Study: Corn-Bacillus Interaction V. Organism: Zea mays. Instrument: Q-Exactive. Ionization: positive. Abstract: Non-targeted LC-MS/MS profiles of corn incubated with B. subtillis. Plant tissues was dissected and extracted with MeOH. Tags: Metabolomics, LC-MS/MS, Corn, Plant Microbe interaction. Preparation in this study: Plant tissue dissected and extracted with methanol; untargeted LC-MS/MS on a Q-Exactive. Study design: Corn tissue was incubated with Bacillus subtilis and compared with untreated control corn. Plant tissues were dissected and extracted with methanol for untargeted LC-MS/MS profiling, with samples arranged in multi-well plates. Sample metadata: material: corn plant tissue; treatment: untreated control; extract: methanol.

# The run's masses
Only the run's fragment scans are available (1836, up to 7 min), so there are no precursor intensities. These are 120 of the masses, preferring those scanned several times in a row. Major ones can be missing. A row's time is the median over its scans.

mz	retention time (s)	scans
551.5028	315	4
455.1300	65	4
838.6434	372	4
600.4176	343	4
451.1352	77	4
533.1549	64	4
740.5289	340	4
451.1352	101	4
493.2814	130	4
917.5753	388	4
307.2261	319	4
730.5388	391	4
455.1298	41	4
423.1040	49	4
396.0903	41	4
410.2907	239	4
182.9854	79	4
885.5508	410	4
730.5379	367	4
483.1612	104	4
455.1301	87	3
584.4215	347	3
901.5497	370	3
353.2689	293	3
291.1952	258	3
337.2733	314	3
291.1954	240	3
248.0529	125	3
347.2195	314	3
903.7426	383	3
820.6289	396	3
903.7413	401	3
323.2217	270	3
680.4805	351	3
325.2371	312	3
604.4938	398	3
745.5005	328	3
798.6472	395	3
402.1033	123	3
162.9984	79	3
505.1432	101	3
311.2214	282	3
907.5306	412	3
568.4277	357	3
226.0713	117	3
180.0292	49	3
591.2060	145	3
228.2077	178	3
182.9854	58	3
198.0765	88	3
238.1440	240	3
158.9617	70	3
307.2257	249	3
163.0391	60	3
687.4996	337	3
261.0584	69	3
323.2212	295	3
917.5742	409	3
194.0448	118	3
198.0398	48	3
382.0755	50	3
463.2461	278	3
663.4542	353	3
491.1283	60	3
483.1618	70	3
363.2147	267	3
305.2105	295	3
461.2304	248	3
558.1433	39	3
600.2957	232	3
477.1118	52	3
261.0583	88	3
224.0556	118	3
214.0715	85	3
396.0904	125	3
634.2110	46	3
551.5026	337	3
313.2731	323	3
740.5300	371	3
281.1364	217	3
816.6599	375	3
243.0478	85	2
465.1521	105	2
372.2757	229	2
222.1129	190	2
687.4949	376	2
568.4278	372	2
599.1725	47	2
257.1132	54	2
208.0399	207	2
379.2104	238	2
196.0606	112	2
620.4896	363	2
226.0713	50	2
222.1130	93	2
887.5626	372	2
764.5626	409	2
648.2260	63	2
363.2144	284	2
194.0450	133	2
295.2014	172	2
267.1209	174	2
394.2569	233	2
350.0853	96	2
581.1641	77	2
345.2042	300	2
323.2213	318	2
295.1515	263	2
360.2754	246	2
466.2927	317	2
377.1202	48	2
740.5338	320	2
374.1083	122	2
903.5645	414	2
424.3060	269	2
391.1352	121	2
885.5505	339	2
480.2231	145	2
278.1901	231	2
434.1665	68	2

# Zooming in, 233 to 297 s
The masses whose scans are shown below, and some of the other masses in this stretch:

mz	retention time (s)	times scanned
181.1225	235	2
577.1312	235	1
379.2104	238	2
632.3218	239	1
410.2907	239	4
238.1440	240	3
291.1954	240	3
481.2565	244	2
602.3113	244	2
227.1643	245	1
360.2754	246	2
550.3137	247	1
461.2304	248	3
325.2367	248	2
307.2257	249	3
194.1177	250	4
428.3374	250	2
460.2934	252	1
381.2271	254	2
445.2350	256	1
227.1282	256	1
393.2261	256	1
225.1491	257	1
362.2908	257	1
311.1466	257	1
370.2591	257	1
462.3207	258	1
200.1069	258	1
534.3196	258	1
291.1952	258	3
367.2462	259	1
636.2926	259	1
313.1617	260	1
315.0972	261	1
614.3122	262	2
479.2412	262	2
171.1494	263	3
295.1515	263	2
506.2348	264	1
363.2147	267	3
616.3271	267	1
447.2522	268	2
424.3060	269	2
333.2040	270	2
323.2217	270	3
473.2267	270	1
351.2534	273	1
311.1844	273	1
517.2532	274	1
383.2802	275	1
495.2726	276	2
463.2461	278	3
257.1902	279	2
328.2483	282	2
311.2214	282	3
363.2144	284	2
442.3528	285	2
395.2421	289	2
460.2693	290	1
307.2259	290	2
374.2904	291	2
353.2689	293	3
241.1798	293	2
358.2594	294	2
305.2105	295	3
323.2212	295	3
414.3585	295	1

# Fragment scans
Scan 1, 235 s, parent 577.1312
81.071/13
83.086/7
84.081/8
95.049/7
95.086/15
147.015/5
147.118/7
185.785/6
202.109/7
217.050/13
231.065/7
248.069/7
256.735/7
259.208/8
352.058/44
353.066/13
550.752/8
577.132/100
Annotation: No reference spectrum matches. No confident formula. Low-mass fragments fit 147.118 C11H15+, 95.086 C7H11+, 84.081 C5H10N+, 83.086 C6H11+, 81.071 C6H9+.

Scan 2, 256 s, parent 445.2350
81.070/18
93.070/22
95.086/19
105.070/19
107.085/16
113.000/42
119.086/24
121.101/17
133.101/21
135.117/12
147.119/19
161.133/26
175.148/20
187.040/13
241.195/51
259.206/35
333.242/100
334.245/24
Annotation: Likely formula C22H37O7P ([M+H]+, ion C22H38O7P+). Confidence 0.85.
Peaks:
  m/z 81.070 C6H9+
  m/z 93.070 C7H9+
  m/z 95.086 C7H11+
  m/z 105.070 C8H9+
  m/z 107.085 C8H11+
  m/z 113.000 CH6O4P+
  m/z 119.086 C9H11+
  m/z 121.101 C9H13+
  m/z 133.101 C10H13+
  m/z 135.117 C10H15+
  m/z 161.133 C12H17+
  m/z 175.148 C13H19+
  m/z 187.040 C11H7O3+
  m/z 241.195 C18H25+
  m/z 259.206 C18H27O+
  m/z 333.242 C21H33O3+
Ranked candidates for C22H37O7P [M+H]+:
  CCC=CCC=CCC=CCC=CCCCCC(=O)OCC(O)COP(=O)(O)OC (in silico) (8%)
  CCC=CCC=CCC=CCC=CCCCCC(=O)OC(CO)COP(=O)(O)OC (in silico) (3%)
  something else (89%)

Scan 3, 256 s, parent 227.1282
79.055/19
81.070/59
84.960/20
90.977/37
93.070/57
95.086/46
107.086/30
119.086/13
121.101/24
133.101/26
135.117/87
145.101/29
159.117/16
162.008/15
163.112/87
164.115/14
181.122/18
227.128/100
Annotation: Likely formula C12H18O4 ([M+H]+, ion C12H19O4+). Confidence 0.87.
Peaks:
  m/z 79.055 C6H7+
  m/z 81.070 C6H9+
  m/z 93.070 C7H9+
  m/z 95.086 C7H11+
  m/z 107.086 C8H11+
  m/z 119.086 C9H11+
  m/z 121.101 C9H13+
  m/z 133.101 C10H13+ (loss of C2H6O4)
  m/z 135.117 C10H15+ (loss of C2H4O4)
  m/z 145.101 C11H13+
  m/z 163.112 C11H15O+ (loss of CH2O2 + H2O)
  m/z 181.122 C11H17O2+ (loss of CH2O2)
  m/z 227.128 precursor

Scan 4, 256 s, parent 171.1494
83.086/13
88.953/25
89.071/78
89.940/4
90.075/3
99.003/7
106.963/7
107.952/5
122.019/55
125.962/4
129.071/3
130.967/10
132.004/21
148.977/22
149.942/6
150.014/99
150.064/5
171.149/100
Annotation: Tentative composition C9H19N2O+. The call may need more than this one scan. Much of the strong signal is not assigned to this ion.

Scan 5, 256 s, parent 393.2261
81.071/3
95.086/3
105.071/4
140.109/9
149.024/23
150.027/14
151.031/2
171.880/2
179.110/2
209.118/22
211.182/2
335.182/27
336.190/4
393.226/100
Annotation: Tentative composition C22H33O6+. This scan alone may not settle the call.

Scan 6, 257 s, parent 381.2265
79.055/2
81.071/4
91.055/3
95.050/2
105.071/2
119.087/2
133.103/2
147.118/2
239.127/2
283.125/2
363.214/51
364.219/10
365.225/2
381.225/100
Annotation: Ion C21H33O6+; neutral C21H32O6, RDBE 6; structure open.
Peaks:
  m/z 81.071 C6H9+
  m/z 91.055 C7H7+
  m/z 119.087 C9H11+
  m/z 363.214 C21H31O5+ (loss of H2O)
  m/z 381.225 precursor

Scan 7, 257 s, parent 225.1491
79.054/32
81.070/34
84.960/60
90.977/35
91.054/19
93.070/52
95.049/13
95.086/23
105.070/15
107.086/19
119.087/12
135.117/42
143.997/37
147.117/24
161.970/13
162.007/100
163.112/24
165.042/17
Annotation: Tentative composition C13H21O3+. Confidence 0.63.
Peaks:
  m/z 79.054 C6H7+
  m/z 81.070 C6H9+
  m/z 91.054 C7H7+
  m/z 93.070 C7H9+
  m/z 95.049 C6H7O+
  m/z 95.086 C7H11+
  m/z 105.070 C8H9+
  m/z 107.086 C8H11+
  m/z 135.117 C10H15+ (loss of C3H6O3)
  m/z 147.117 C11H15+ (loss of C2H6O3)
  m/z 163.112 C11H15O+ (loss of C2H6O2)

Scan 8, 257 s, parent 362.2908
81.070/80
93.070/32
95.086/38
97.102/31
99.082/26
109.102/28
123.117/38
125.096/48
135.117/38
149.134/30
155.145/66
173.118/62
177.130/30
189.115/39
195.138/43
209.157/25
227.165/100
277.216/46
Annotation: Composition C19H40NO5+; not identified further. Confidence 0.94. Class: Fatty Acyls.
Peaks:
  m/z 81.070 C6H9+
  m/z 93.070 C7H9+
  m/z 95.086 C7H11+
  m/z 97.102 C7H13+
  m/z 99.082 C6H11O+
  m/z 123.117 C9H15+
  m/z 125.096 C8H13O+
  m/z 135.117 C10H15+
  m/z 173.118 C9H17O3+
  m/z 195.138 C12H19O2+
  m/z 277.216 C18H29O2+

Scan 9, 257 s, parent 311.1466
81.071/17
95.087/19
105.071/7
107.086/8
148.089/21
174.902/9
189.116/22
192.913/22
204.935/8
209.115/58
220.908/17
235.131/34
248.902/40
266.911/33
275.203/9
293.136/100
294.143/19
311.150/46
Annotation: Likely formula C14H24O6 ([M+Na]+, ion C14H24NaO6+). Confidence 0.79.
Peaks:
  m/z 81.071 C6H9+
  m/z 95.087 C7H11+
  m/z 105.071 C8H9+
  m/z 107.086 C8H11+
  m/z 148.089 C10H12O+•
  m/z 209.115 C10H18NaO3+
  m/z 293.136 C14H22NaO5+ (loss of H2O)
  m/z 311.150 precursor

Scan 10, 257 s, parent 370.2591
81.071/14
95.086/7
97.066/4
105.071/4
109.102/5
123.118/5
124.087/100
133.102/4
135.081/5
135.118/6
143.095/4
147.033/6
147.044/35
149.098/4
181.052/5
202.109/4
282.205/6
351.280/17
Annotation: Tentative composition C20H36NO5+. The call may need more than this one scan.

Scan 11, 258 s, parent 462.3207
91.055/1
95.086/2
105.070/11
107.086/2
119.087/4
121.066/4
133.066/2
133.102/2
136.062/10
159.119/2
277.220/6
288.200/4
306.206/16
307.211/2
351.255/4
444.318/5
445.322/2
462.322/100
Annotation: Tentative composition C27H44NO5+. This scan alone may not settle the call. Confidence 0.63.
Peaks:
  m/z 91.055 C7H7+
  m/z 95.086 C7H11+
  m/z 105.070 C8H9+
  m/z 107.086 C8H11+
  m/z 119.087 C9H11+
  m/z 133.102 C10H13+
  m/z 306.206 C18H28NO3+
  m/z 462.322 precursor

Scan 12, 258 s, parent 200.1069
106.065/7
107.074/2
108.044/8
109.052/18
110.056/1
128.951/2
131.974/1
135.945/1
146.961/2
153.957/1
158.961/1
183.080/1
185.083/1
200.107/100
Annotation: Likely formula C13H13NO ([M+H]+, ion C13H14NO+). Confidence 1.00. Class: Benzene and substituted derivatives.
Peaks:
  m/z 106.065 C7H8N+ (loss of C6H6O)
  m/z 107.074 C7H9N+•
  m/z 108.044 C6H6NO+ (loss of C7H8)
  m/z 109.052 C6H7NO+•
  m/z 183.080 C13H11O+ (loss of NH3)
  m/z 200.107 precursor
Ranked candidates for C13H13NO [M+H]+:
  p-(p-Toluidino)phenol, Cc1ccc(Nc2ccc(O)cc2)cc1 (16%)
  4-(2-methylanilino)phenol, Cc1ccccc1Nc1ccc(O)cc1 (3%)
  something else (81%)

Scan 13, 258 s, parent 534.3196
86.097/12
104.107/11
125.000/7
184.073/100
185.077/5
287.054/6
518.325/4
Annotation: Probably PC 18:2, C26H48NO8P, as [M+H]+. Confidence 0.85.
Peaks:
  m/z 86.097 C5H12N+
  m/z 104.107 C5H14NO+
  m/z 125.000 C2H6O4P+
  m/z 184.073 C5H15NO4P+

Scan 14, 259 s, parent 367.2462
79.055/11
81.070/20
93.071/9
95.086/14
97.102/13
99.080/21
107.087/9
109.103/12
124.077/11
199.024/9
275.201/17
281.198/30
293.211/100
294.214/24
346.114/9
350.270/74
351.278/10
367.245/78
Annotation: Tentative composition C21H35O5+. This scan alone may not settle the call. Confidence 0.83.
Peaks:
  m/z 79.055 C6H7+
  m/z 81.070 C6H9+
  m/z 93.071 C7H9+
  m/z 95.086 C7H11+
  m/z 97.102 C7H13+
  m/z 99.080 C6H11O+
  m/z 275.201 C18H27O2+ (loss of C3H8O3)
  m/z 293.211 C18H29O3+ (loss of C3H6O2)
  m/z 367.245 precursor
Ranked candidates for C21H34O5 [M+H]+:
  Cortolone, CC12CCC(O)CC1CCC1C2C(=O)CC2(C)C1CCC2(O)C(O)CO (10%)
  something else (90%)

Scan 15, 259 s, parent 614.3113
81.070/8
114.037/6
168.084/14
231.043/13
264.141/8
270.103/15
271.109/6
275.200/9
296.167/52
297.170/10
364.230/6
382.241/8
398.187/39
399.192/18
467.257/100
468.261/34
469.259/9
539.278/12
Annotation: Likely formula C29H47N3O9S ([M+H]+, ion C29H48N3O9S+). Confidence 0.81. Class: Carboxylic acids and derivatives. This ion alone may not settle the call.
Peaks:
  m/z 81.070 C6H9+
  m/z 114.037 C5H8NS+
  m/z 168.084 C9H14NS+
  m/z 264.141 C15H22NOS+
  m/z 270.103 C18H12N3+
  m/z 275.200 C18H27O2+
  m/z 296.167 C16H26NO2S+
  m/z 364.230 C21H34NO2S+
  m/z 539.278 C27H43N2O7S+ (loss of C2H5NO2)

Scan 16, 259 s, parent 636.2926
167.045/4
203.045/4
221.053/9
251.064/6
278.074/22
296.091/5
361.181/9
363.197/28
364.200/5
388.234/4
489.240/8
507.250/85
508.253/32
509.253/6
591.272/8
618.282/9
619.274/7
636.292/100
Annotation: Elutes with scan 15, and together they fit one molecule, C29H47N3O9S, as [M+H]+ there and [M+Na]+ here. That would make the ion C29H47N3NaO9S+.
Peaks:
  m/z 167.045 C7H7N2O3+
  m/z 221.053 C8H10N2NaO4+
  m/z 507.250 C24H40N2NaO6S+
  m/z 591.272 C28H44N2NaO8S+ (loss of CH3NO)
  m/z 618.282 C29H45N3NaO8S+ (loss of H2O)
  m/z 636.292 precursor

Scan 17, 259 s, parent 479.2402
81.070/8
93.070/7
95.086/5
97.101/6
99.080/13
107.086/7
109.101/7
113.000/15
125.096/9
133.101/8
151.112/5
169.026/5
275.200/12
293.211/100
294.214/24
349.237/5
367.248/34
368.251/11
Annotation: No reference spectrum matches. No confident formula. Low-mass fragments fit 133.101 C10H13+, 109.101 C8H13+, 107.086 C8H11+, 97.101 C7H13+, 95.086 C7H11+, 93.070 C7H9+, 81.070 C6H9+.

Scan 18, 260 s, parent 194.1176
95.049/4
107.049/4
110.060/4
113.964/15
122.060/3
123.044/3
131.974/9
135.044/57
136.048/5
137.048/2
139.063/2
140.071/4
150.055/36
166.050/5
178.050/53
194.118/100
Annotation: Likely formula C11H15NO2 ([M+H]+, ion C11H16NO2+). Confidence 0.73.
Peaks:
  m/z 95.049 C6H7O+ (loss of C5H9NO)
  m/z 107.049 C7H7O+ (loss of C4H9NO)
  m/z 110.060 C6H8NO+ (loss of C5H8O)
  m/z 122.060 C7H8NO+ (loss of C4H8O)
  m/z 123.044 C7H7O2+ (loss of C4H9N)
  m/z 135.044 C8H7O2+ (loss of C3H9N)
  m/z 140.071 C7H10NO2+ (loss of C4H6)
  m/z 150.055 C8H8NO2+ (loss of C3H8)
  m/z 194.118 precursor

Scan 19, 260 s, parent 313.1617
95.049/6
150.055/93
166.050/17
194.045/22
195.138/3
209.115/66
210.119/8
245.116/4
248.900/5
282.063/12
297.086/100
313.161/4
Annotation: Tentative composition C14H26NaO6+. This ion alone may not settle the call. Much of the strong signal is not assigned to this ion.

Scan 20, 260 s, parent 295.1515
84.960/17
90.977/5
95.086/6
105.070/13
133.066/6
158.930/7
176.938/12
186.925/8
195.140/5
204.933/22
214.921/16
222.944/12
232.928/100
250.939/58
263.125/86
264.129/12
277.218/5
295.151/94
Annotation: Likely formula C14H24O5 ([M+Na]+, ion C14H24NaO5+). Much of the strong signal is not assigned to this ion.

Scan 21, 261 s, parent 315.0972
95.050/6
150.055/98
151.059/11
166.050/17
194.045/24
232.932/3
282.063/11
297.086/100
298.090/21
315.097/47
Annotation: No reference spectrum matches. No confident formula. Neutral losses: H2O to 297.086. Low-mass fragments fit 95.050 C6H7O+.

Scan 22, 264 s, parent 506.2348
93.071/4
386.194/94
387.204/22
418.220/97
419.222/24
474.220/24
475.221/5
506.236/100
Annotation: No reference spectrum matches. Candidate ion formulas, none certain: C21H36N3O11+, score 0.15.

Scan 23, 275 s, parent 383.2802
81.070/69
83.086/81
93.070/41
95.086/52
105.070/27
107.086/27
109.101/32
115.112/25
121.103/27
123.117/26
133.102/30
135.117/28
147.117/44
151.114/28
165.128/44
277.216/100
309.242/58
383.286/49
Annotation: Composition C22H39O5+; not identified further. Confidence 0.99.
Peaks:
  m/z 81.070 C6H9+
  m/z 83.086 C6H11+
  m/z 93.070 C7H9+
  m/z 95.086 C7H11+
  m/z 105.070 C8H9+
  m/z 107.086 C8H11+
  m/z 109.101 C8H13+
  m/z 115.112 C7H15O+
  m/z 123.117 C9H15+
  m/z 133.102 C10H13+
  m/z 135.117 C10H15+
  m/z 147.117 C11H15+
  m/z 165.128 C11H17O+
  m/z 277.216 C18H29O2+
  m/z 309.242 C19H33O3+ (loss of C3H6O2)

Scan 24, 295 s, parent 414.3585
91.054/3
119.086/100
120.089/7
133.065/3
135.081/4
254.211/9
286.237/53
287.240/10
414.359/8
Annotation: Tentative composition C24H48NO4+. Confidence 0.51.
Peaks:
  m/z 119.086 C9H11+
  m/z 254.211 C15H28NO2+
  m/z 286.237 C16H32NO3+
  m/z 414.359 precursor

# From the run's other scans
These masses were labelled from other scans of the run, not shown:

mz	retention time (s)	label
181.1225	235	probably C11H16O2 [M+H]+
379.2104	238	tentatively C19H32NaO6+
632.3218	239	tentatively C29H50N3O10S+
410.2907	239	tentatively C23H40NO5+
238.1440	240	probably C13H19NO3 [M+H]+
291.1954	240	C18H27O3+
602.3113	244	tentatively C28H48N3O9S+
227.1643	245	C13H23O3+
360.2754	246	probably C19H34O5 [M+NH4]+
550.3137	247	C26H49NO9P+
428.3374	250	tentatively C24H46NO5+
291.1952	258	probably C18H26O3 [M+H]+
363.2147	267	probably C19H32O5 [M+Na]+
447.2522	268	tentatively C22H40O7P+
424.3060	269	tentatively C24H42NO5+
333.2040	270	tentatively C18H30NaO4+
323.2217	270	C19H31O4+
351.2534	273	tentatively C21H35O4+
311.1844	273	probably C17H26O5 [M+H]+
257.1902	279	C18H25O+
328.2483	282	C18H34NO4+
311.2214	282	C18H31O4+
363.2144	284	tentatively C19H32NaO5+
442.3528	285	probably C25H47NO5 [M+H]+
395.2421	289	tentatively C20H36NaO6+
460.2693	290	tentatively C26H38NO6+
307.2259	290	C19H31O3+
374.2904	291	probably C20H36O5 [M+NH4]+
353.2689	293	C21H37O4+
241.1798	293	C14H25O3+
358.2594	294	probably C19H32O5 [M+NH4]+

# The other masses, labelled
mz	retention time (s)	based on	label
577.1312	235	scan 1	unassigned
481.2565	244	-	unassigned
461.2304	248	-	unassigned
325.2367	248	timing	probably [M+H-H2O]+ of the molecule that gives 360.2754 (C19H34O5)
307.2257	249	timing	probably [M+H-2H2O]+ of the molecule that gives 360.2754 (C19H34O5)
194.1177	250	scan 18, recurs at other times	probably C11H15NO2 [M+H]+ (perhaps background, or a peak's tail)
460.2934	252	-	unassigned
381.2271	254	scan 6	C21H33O6+
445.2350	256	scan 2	probably C22H37O7P [M+H]+
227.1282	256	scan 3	probably C12H18O4 [M+H]+
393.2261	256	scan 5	tentatively C22H33O6+
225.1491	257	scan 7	tentatively C13H21O3+
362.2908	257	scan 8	C19H40NO5+
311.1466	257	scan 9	probably C14H24O6 [M+Na]+
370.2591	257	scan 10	tentatively C20H36NO5+
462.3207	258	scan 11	tentatively C27H44NO5+
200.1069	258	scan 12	probably C13H13NO [M+H]+
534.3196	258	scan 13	likely PC 18:2, C26H48NO8P [M+H]+
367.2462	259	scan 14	tentatively C21H35O5+
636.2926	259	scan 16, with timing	probably [M+Na]+ of the molecule that gives 614.3122 (C29H47N3O9S)
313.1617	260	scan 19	tentatively C14H26NaO6+ (the spectrum may be mixed)
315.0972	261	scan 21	unassigned
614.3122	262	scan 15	probably C29H47N3O9S [M+H]+
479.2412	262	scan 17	unassigned
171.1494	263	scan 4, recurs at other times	tentatively C9H19N2O+ (the spectrum may be mixed) (perhaps background, or a peak's tail)
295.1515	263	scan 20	probably C14H24O5 [M+Na]+ (the spectrum may be mixed)
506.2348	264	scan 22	unassigned
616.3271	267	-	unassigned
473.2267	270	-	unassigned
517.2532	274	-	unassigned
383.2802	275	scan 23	C22H39O5+
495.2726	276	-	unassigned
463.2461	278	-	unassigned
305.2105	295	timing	probably [M+H-2H2O]+ of the molecule that gives 358.2594 (C19H32O5)
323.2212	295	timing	probably [M+H-H2O]+ of the molecule that gives 358.2594 (C19H32O5)
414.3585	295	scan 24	tentatively C24H48NO4+

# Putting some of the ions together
- At 246 s, 3 masses probably come from one molecule, C19H34O5: 360.2754 [M+NH4]+, 325.2367 [M+H-H2O]+ and 307.2257 [M+H-2H2O]+.
- At 262 s, 2 masses probably come from one molecule, C29H47N3O9S: 614.3122 [M+H]+ and 636.2926 [M+Na]+.
- At 294 s, 3 masses probably come from one molecule, C19H32O5: 358.2594 [M+NH4]+, 323.2212 [M+H-H2O]+ and 305.2105 [M+H-2H2O]+.